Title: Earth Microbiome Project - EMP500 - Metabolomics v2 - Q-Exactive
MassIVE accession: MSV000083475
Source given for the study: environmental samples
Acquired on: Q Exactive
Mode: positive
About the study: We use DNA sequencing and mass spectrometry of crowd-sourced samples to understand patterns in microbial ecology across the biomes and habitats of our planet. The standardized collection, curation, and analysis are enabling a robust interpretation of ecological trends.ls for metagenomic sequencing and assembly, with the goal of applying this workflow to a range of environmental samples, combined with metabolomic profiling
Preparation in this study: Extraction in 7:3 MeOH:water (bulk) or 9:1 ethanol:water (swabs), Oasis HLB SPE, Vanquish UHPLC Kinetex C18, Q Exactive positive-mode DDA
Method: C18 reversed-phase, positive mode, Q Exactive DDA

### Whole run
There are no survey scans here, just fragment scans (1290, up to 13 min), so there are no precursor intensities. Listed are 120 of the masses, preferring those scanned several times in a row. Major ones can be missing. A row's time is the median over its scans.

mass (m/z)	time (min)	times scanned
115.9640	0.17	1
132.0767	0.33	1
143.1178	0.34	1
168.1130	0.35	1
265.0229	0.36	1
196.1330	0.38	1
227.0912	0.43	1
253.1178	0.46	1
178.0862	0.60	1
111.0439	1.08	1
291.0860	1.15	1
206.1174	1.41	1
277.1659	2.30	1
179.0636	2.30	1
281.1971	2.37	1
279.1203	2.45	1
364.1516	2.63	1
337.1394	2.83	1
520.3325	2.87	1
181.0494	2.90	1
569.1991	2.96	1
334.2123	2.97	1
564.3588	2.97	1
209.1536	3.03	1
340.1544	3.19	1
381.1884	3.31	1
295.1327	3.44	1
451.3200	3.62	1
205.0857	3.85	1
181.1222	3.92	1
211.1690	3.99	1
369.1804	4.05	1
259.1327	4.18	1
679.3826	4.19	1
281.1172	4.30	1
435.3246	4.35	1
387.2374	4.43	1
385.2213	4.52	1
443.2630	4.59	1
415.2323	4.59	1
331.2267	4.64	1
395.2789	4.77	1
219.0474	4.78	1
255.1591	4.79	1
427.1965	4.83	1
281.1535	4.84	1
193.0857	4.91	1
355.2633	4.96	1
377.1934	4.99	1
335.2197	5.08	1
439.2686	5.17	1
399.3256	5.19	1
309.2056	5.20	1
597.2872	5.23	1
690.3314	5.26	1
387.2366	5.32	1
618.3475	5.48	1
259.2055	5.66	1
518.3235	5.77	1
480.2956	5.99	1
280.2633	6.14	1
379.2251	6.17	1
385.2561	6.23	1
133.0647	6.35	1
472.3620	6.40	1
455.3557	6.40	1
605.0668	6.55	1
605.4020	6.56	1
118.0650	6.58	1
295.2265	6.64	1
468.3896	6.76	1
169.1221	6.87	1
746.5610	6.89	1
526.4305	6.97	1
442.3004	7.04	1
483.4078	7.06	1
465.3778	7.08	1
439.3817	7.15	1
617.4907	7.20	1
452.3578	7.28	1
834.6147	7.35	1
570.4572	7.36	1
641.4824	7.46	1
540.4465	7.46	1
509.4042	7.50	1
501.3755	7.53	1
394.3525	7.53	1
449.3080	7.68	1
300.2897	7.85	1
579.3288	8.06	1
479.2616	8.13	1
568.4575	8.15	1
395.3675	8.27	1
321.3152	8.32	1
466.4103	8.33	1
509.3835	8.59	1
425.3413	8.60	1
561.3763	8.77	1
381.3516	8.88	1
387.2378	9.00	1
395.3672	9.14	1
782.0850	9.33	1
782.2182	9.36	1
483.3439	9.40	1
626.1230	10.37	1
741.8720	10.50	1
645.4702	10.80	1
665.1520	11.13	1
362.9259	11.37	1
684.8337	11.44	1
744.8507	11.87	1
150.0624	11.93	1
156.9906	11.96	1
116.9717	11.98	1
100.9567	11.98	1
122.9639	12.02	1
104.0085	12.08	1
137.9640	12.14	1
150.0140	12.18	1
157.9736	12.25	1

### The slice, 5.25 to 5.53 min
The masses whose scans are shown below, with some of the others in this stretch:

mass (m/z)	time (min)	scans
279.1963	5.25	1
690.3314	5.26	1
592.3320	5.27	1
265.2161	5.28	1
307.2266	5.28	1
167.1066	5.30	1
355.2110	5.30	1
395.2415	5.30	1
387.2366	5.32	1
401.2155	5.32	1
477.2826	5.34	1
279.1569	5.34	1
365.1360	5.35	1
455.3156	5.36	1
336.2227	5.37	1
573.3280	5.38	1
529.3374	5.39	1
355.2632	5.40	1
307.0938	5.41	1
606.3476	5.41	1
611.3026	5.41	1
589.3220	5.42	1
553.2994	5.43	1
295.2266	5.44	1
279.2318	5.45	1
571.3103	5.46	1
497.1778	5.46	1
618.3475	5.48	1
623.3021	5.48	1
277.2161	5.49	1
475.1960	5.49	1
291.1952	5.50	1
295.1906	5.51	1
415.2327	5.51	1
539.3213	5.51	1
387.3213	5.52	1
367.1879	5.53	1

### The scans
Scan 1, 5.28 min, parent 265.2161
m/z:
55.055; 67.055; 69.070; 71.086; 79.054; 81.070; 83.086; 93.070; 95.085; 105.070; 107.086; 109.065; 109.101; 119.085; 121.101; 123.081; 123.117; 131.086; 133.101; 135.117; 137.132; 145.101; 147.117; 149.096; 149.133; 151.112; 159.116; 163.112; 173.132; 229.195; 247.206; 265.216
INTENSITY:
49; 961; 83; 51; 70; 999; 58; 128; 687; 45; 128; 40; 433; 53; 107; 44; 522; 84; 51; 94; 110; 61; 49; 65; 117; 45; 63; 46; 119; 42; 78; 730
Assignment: The ion is C17H29O2+.
Assigned peaks:
55.055 C4H7+
67.055 C5H7+
69.070 C5H9+
71.086 C5H11+
79.054 C6H7+
81.070 C6H9+
83.086 C6H11+
93.070 C7H9+
95.085 C7H11+
105.070 C8H9+
107.086 C8H11+
109.065 C7H9O+
109.101 C8H13+
119.085 C9H11+
121.101 C9H13+
123.081 C8H11O+
123.117 C9H15+
131.086 C10H11+
133.101 C10H13+
135.117 C10H15+
137.132 C10H17+
145.101 C11H13+
147.117 C11H15+
149.096 C10H13O+
149.133 C11H17+
151.112 C10H15O+
163.112 C11H15O+
229.195 C17H25+ loss of 2 H2O
247.206 C17H27O+ loss of H2O
265.216 precursor

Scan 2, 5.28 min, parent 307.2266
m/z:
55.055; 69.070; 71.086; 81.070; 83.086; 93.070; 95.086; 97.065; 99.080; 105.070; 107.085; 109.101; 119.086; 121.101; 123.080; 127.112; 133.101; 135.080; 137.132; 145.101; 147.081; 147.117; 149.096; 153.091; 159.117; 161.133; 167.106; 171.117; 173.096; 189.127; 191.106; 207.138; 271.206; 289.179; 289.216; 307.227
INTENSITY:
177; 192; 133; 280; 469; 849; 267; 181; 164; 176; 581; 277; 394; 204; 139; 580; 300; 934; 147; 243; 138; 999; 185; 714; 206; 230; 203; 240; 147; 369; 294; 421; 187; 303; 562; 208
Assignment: C19H31O3+; most likely C19H30O3 as [M+H]+. No structure assigned.
Assigned peaks:
55.055 C4H7+
69.070 C5H9+
71.086 C5H11+
81.070 C6H9+
83.086 C6H11+
93.070 C7H9+
95.086 C7H11+
97.065 C6H9O+
99.080 C6H11O+
105.070 C8H9+
107.085 C8H11+
109.101 C8H13+
119.086 C9H11+
121.101 C9H13+
123.080 C8H11O+
127.112 C8H15O+
133.101 C10H13+
135.080 C9H11O+
137.132 C10H17+
145.101 C11H13+
147.081 C10H11O+
147.117 C11H15+
149.096 C10H13O+
153.091 C9H13O2+
159.117 C12H15+
161.133 C12H17+
167.106 C10H15O2+
189.127 C13H17O+
191.106 C12H15O2+
207.138 C13H19O2+
271.206 C19H27O+ loss of 2 H2O
289.216 C19H29O2+ loss of H2O
307.227 precursor

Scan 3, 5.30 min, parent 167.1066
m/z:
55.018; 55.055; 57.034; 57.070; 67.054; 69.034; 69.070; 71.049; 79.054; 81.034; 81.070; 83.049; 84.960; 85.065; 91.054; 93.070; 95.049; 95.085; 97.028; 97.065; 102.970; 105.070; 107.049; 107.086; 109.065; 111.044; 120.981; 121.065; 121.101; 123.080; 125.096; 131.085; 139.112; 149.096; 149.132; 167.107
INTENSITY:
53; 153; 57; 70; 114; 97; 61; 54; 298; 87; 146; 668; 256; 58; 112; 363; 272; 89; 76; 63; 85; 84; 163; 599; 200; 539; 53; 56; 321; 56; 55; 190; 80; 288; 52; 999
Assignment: The ion is C10H15O2+.
Assigned peaks:
55.018 C3H3O+
55.055 C4H7+
57.034 C3H5O+
57.070 C4H9+
67.054 C5H7+
69.034 C4H5O+ loss of C6H10O
69.070 C5H9+ loss of C5H6O2
71.049 C4H7O+ loss of C6H8O
79.054 C6H7+ loss of C4H8O2
81.034 C5H5O+ loss of C5H10O
81.070 C6H9+ loss of C4H6O2
83.049 C5H7O+ loss of C5H8O
85.065 C5H9O+ loss of C5H6O
91.054 C7H7+ loss of C3H8O2
93.070 C7H9+ loss of C3H6O2
95.049 C6H7O+ loss of C4H8O
95.085 C7H11+ loss of C3H4O2
97.028 C5H5O2+ loss of C5H10
97.065 C6H9O+ loss of C4H6O
105.070 C8H9+ loss of C2H6O2
107.049 C7H7O+ loss of C3H8O
107.086 C8H11+ loss of C2H4O2
109.065 C7H9O+ loss of C3H6O
111.044 C6H7O2+ loss of C4H8
121.065 C8H9O+ loss of C2H6O
121.101 C9H13+ loss of CH2O2
123.080 C8H11O+ loss of C2H4O
125.096 C8H13O+ loss of C2H2O
131.085 C10H11+ loss of 2 H2O
139.112 C9H15O+ loss of CO
149.096 C10H13O+ loss of H2O
167.107 precursor

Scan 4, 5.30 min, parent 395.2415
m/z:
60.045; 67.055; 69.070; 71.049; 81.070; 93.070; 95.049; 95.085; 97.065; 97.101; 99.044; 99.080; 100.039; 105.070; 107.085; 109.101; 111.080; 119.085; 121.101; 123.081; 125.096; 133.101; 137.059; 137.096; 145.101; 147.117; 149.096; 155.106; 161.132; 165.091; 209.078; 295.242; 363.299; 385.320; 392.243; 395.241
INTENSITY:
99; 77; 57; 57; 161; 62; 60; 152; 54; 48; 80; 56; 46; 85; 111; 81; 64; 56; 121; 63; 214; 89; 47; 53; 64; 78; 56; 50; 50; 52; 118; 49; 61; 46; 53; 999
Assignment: Low-mass fragments fit 161.132 C12H17+, 149.096 C10H13O+, 147.117 C11H15+, 137.096 C9H13O+, 133.101 C10H13+, 125.096 C8H13O+, 123.081 C8H11O+, 121.101 C9H13+, 119.085 C9H11+, 111.080 C7H11O+, 109.101 C8H13+, 107.085 C8H11+, 105.070 C8H9+, 100.039 C4H6NO2+, 99.080 C6H11O+, 99.044 C5H7O2+, 97.101 C7H13+, 95.085 C7H11+, 95.049 C6H7O+, 93.070 C7H9+, 81.070 C6H9+, 71.049 C4H7O+, 69.070 C5H9+, 67.055 C5H7+, 60.045 C2H6NO+.

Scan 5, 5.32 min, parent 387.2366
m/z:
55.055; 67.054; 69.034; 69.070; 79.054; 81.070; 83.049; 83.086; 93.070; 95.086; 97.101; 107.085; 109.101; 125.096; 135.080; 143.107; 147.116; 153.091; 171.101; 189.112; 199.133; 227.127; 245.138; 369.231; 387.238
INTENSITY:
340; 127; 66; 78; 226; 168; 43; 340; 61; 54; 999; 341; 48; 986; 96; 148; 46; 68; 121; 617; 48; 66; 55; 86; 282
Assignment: The ion is C20H35O7+.
Assigned peaks:
55.055 C4H7+
67.054 C5H7+
69.034 C4H5O+
69.070 C5H9+
79.054 C6H7+
81.070 C6H9+
83.049 C5H7O+
83.086 C6H11+
93.070 C7H9+
95.086 C7H11+
97.101 C7H13+
107.085 C8H11+
109.101 C8H13+
125.096 C8H13O+
135.080 C9H11O+
143.107 C8H15O2+
147.116 C11H15+
153.091 C9H13O2+
171.101 C9H15O3+
189.112 C9H17O4+
199.133 C11H19O3+
227.127 C12H19O4+
245.138 C12H21O5+
387.238 precursor

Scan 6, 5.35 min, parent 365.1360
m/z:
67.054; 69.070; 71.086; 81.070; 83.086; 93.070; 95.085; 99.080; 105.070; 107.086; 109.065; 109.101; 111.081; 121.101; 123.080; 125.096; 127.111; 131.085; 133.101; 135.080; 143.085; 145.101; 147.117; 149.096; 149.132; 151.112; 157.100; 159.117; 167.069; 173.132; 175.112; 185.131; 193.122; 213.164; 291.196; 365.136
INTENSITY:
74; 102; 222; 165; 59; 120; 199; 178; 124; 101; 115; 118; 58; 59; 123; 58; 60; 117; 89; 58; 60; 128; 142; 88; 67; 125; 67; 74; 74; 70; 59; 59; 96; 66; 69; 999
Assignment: Tentative composition C20H22NaO5+. Another ion of the same compound would help confirm this.
Assigned peaks:
67.054 C5H7+
69.070 C5H9+
71.086 C5H11+
81.070 C6H9+
83.086 C6H11+
93.070 C7H9+
95.085 C7H11+
99.080 C6H11O+
105.070 C8H9+
107.086 C8H11+
109.065 C7H9O+
109.101 C8H13+
111.081 C7H11O+
121.101 C9H13+
123.080 C8H11O+
125.096 C8H13O+
127.111 C8H15O+
131.085 C10H11+
133.101 C10H13+
135.080 C9H11O+
143.085 C11H11+
145.101 C11H13+
147.117 C11H15+
149.096 C10H13O+
149.132 C11H17+
151.112 C10H15O+
157.100 C12H13+
159.117 C12H15+
167.069 C9H11O3+
173.132 C13H17+
175.112 C12H15O+
193.122 C12H17O2+
213.164 C16H21+
365.136 precursor

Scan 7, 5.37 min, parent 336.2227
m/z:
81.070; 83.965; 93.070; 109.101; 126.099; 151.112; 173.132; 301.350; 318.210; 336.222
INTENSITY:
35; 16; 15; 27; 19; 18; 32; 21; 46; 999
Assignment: Tentative composition C18H32NaO4+. What was isolated is the M+1 isotope of that ion.

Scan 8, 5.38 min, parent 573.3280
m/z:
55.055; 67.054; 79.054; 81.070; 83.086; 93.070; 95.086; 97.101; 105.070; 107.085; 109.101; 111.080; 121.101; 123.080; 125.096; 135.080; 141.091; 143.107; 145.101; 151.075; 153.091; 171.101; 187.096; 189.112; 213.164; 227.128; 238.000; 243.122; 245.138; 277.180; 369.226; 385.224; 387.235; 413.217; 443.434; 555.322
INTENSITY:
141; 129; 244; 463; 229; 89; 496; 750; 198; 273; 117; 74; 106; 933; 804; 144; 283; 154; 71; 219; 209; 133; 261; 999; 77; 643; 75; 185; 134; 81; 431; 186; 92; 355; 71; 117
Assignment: Low-mass fragments fit 171.101 C9H15O3+, 151.075 C9H11O2+, 145.101 C11H13+, 143.107 C8H15O2+, 141.091 C8H13O2+, 135.080 C9H11O+, 125.096 C8H13O+, 123.080 C8H11O+, 121.101 C9H13+, 111.080 C7H11O+, 109.101 C8H13+, 107.085 C8H11+, 105.070 C8H9+, 97.101 C7H13+, 95.086 C7H11+, 93.070 C7H9+, 83.086 C6H11+, 81.070 C6H9+, 79.054 C6H7+, 67.054 C5H7+. Formula candidates: C30H45N4O7+, score 0.21; C29H49O11+, score 0.10.

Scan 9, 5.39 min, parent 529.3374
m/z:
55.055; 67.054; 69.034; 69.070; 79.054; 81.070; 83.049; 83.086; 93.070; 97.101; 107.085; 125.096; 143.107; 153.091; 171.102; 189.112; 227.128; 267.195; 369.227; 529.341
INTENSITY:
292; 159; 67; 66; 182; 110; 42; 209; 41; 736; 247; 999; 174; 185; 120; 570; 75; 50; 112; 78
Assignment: Tentative composition C28H49O9+. Another ion of the same compound would help confirm this.
Assigned peaks:
55.055 C4H7+
67.054 C5H7+
69.034 C4H5O+
69.070 C5H9+
79.054 C6H7+
81.070 C6H9+
83.049 C5H7O+
83.086 C6H11+
93.070 C7H9+
97.101 C7H13+
107.085 C8H11+
125.096 C8H13O+
143.107 C8H15O2+
153.091 C9H13O2+
171.102 C9H15O3+
189.112 C9H17O4+
227.128 C12H19O4+
267.195 C16H27O3+
369.227 C20H33O6+
529.341 precursor

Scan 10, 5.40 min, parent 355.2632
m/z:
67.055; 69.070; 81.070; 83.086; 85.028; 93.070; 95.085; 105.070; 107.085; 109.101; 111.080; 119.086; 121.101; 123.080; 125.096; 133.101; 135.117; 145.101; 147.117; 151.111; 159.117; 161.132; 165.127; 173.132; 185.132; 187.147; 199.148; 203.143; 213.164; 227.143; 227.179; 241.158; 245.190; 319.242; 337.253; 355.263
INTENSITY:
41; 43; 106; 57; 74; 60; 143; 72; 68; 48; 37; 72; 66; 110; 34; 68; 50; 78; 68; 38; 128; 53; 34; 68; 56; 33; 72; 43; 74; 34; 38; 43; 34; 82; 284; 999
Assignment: The ion is C24H35O2+. Likely class: Steroids and steroid derivatives.
Assigned peaks:
67.055 C5H7+
69.070 C5H9+
81.070 C6H9+
83.086 C6H11+
85.028 C4H5O2+
93.070 C7H9+
95.085 C7H11+
105.070 C8H9+
107.085 C8H11+
109.101 C8H13+
111.080 C7H11O+
119.086 C9H11+
121.101 C9H13+
123.080 C8H11O+
125.096 C8H13O+
133.101 C10H13+
135.117 C10H15+
145.101 C11H13+
147.117 C11H15+
151.111 C10H15O+
159.117 C12H15+
161.132 C12H17+
165.127 C11H17O+
173.132 C13H17+
185.132 C14H17+
187.147 C14H19+
199.148 C15H19+
203.143 C14H19O+
213.164 C16H21+
227.143 C16H19O+
227.179 C17H23+
241.158 C17H21O+
245.190 C17H25O+
319.242 C24H31+ loss of 2 H2O
337.253 C24H33O+ loss of H2O
355.263 precursor

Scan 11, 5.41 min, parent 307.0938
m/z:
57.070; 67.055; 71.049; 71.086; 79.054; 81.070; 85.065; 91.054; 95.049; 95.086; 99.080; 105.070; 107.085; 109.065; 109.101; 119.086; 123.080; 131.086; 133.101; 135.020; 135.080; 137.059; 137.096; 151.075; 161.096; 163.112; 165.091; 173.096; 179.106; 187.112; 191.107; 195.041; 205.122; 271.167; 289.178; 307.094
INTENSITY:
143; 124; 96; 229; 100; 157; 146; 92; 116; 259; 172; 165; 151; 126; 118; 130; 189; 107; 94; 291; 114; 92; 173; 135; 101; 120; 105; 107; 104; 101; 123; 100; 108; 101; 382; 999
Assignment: C17H16NaO4+; most likely C17H16O4 as [M+Na]+. No structure assigned.
Assigned peaks:
57.070 C4H9+
67.055 C5H7+
71.049 C4H7O+
71.086 C5H11+
79.054 C6H7+
81.070 C6H9+
85.065 C5H9O+
91.054 C7H7+
95.049 C6H7O+
95.086 C7H11+
99.080 C6H11O+
105.070 C8H9+
107.085 C8H11+
109.065 C7H9O+
119.086 C9H11+
123.080 C8H11O+
131.086 C10H11+
133.101 C10H13+
135.080 C9H11O+
137.059 C8H9O2+
137.096 C9H13O+
151.075 C9H11O2+
161.096 C11H13O+
165.091 C10H13O2+
173.096 C12H13O+
187.112 C13H15O+
195.041 C11H8NaO2+
307.094 precursor

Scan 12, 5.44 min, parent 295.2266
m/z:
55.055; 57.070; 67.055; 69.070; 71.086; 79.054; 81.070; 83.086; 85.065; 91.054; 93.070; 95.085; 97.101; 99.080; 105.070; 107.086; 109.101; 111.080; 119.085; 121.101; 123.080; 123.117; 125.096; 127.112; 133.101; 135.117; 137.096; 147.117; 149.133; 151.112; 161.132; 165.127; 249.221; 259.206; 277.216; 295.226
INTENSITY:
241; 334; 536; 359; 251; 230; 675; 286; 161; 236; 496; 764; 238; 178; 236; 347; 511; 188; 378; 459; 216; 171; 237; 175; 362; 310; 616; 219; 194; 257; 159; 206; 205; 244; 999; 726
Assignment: The ion is C18H31O3+.
Assigned peaks:
55.055 C4H7+
57.070 C4H9+
67.055 C5H7+
69.070 C5H9+
71.086 C5H11+
79.054 C6H7+
81.070 C6H9+
83.086 C6H11+
85.065 C5H9O+
91.054 C7H7+
93.070 C7H9+
95.085 C7H11+
97.101 C7H13+
99.080 C6H11O+
105.070 C8H9+
107.086 C8H11+
109.101 C8H13+
111.080 C7H11O+
119.085 C9H11+
121.101 C9H13+
123.080 C8H11O+
123.117 C9H15+
125.096 C8H13O+
127.112 C8H15O+
133.101 C10H13+
135.117 C10H15+
137.096 C9H13O+
147.117 C11H15+
149.133 C11H17+
151.112 C10H15O+
161.132 C12H17+
165.127 C11H17O+
249.221 C17H29O+ loss of CH2O2
259.206 C18H27O+ loss of 2 H2O
277.216 C18H29O2+ loss of H2O
295.226 precursor

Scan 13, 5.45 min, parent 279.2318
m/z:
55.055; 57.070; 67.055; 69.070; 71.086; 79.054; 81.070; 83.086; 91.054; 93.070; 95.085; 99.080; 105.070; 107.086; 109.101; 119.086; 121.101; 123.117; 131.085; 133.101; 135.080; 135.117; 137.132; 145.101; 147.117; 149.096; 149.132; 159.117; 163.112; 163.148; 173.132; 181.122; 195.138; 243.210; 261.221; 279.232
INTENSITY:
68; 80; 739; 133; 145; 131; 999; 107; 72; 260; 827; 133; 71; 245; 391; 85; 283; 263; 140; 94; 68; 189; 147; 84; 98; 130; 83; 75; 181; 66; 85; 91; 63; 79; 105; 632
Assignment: The ion is C18H31O2+.
Assigned peaks:
55.055 C4H7+
57.070 C4H9+
67.055 C5H7+
69.070 C5H9+
71.086 C5H11+
79.054 C6H7+
81.070 C6H9+
83.086 C6H11+
91.054 C7H7+
93.070 C7H9+
95.085 C7H11+
99.080 C6H11O+
105.070 C8H9+
107.086 C8H11+
109.101 C8H13+
119.086 C9H11+
121.101 C9H13+
123.117 C9H15+
131.085 C10H11+
133.101 C10H13+
135.080 C9H11O+
135.117 C10H15+
137.132 C10H17+
145.101 C11H13+
147.117 C11H15+
149.096 C10H13O+
149.132 C11H17+
163.112 C11H15O+
163.148 C12H19+
181.122 C11H17O2+ loss of C7H14
195.138 C12H19O2+ loss of C6H12
243.210 C18H27+ loss of 2 H2O
261.221 C18H29O+ loss of H2O
279.232 precursor

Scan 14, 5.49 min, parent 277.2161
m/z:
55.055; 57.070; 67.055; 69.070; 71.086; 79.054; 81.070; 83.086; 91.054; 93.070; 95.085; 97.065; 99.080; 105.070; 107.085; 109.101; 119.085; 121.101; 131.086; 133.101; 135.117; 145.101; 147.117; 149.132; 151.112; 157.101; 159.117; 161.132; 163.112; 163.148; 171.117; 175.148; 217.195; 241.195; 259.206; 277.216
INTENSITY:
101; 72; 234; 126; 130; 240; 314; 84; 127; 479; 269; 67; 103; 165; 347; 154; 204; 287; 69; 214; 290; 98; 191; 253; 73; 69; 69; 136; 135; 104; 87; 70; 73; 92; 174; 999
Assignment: The ion is C18H29O2+.
Assigned peaks:
55.055 C4H7+
57.070 C4H9+
67.055 C5H7+
69.070 C5H9+
71.086 C5H11+
79.054 C6H7+
81.070 C6H9+
83.086 C6H11+
91.054 C7H7+
93.070 C7H9+
95.085 C7H11+
97.065 C6H9O+
99.080 C6H11O+
105.070 C8H9+
107.085 C8H11+
109.101 C8H13+
119.085 C9H11+
121.101 C9H13+
131.086 C10H11+
133.101 C10H13+
135.117 C10H15+
145.101 C11H13+
147.117 C11H15+
149.132 C11H17+
151.112 C10H15O+
159.117 C12H15+
161.132 C12H17+
163.112 C11H15O+
163.148 C12H19+
175.148 C13H19+
217.195 C16H25+ loss of C2H4O2
241.195 C18H25+ loss of 2 H2O
259.206 C18H27O+ loss of H2O
277.216 precursor

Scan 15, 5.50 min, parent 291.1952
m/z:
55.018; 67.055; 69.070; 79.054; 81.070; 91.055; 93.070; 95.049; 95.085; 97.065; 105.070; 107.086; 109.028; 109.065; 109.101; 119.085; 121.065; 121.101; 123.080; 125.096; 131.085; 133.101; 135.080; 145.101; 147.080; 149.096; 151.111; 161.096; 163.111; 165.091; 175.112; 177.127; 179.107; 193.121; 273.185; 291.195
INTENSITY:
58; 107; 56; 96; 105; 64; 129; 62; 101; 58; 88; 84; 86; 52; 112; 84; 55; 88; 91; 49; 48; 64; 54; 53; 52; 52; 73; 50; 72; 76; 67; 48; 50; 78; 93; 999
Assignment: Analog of FA 18:4; mass difference +13.9793, +O -H2. That gives C18H26O3 ([M+H]+). Likely change: CH2 oxidized to a carbonyl. Treat the relationship as a lead only.
Assigned peaks:
55.018 C3H3O+
67.055 C5H7+
69.070 C5H9+
79.054 C6H7+
81.070 C6H9+
91.055 C7H7+
93.070 C7H9+
95.049 C6H7O+
95.085 C7H11+
97.065 C6H9O+
105.070 C8H9+
107.086 C8H11+
109.028 C6H5O2+
109.065 C7H9O+
109.101 C8H13+
119.085 C9H11+
121.065 C8H9O+
121.101 C9H13+
123.080 C8H11O+
131.085 C10H11+
133.101 C10H13+
135.080 C9H11O+
145.101 C11H13+
147.080 C10H11O+
149.096 C10H13O+
151.111 C10H15O+
161.096 C11H13O+
163.111 C11H15O+
165.091 C10H13O2+
175.112 C12H15O+
177.127 C12H17O+
179.107 C11H15O2+
273.185 C18H25O2+ loss of H2O
291.195 precursor

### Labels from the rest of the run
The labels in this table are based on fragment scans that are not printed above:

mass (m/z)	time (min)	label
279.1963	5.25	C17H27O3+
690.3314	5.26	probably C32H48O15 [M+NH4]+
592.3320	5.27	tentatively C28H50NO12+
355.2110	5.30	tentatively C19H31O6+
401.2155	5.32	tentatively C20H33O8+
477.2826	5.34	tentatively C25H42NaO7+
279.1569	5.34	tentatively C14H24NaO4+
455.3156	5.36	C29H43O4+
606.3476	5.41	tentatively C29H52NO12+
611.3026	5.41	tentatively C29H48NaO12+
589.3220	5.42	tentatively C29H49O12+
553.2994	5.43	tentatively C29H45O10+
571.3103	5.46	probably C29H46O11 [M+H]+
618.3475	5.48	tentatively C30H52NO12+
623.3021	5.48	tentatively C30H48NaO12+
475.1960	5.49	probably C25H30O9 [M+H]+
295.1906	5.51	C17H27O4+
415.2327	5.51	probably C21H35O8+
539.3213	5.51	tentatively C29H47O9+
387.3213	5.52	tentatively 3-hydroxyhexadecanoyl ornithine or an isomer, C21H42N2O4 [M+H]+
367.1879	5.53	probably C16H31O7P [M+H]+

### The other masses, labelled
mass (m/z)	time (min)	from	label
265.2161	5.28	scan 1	C17H29O2+
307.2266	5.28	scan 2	probably C19H30O3 [M+H]+
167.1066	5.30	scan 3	C10H15O2+
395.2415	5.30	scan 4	unknown
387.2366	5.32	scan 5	C20H35O7+
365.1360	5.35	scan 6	tentatively C20H22NaO5+
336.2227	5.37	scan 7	perhaps an isotope peak of C18H32NaO4+
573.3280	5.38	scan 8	unknown
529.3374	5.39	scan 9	tentatively C28H49O9+
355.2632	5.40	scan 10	C24H35O2+
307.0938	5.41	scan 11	probably C17H16O4 [M+Na]+
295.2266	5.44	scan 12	C18H31O3+
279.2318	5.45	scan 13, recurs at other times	C18H31O2+ (perhaps background, or a peak's tail)
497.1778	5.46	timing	probably [M+Na]+ of the molecule that gives 475.1960 (C25H30O9)
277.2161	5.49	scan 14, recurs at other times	C18H29O2+ (perhaps background, or a peak's tail)
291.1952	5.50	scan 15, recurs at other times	probably C18H26O3 [M+H]+ (perhaps background, or a peak's tail)

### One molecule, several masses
- At 5.49 min, 2 masses probably come from one molecule, C25H30O9: 475.1960 [M+H]+ and 497.1778 [M+Na]+.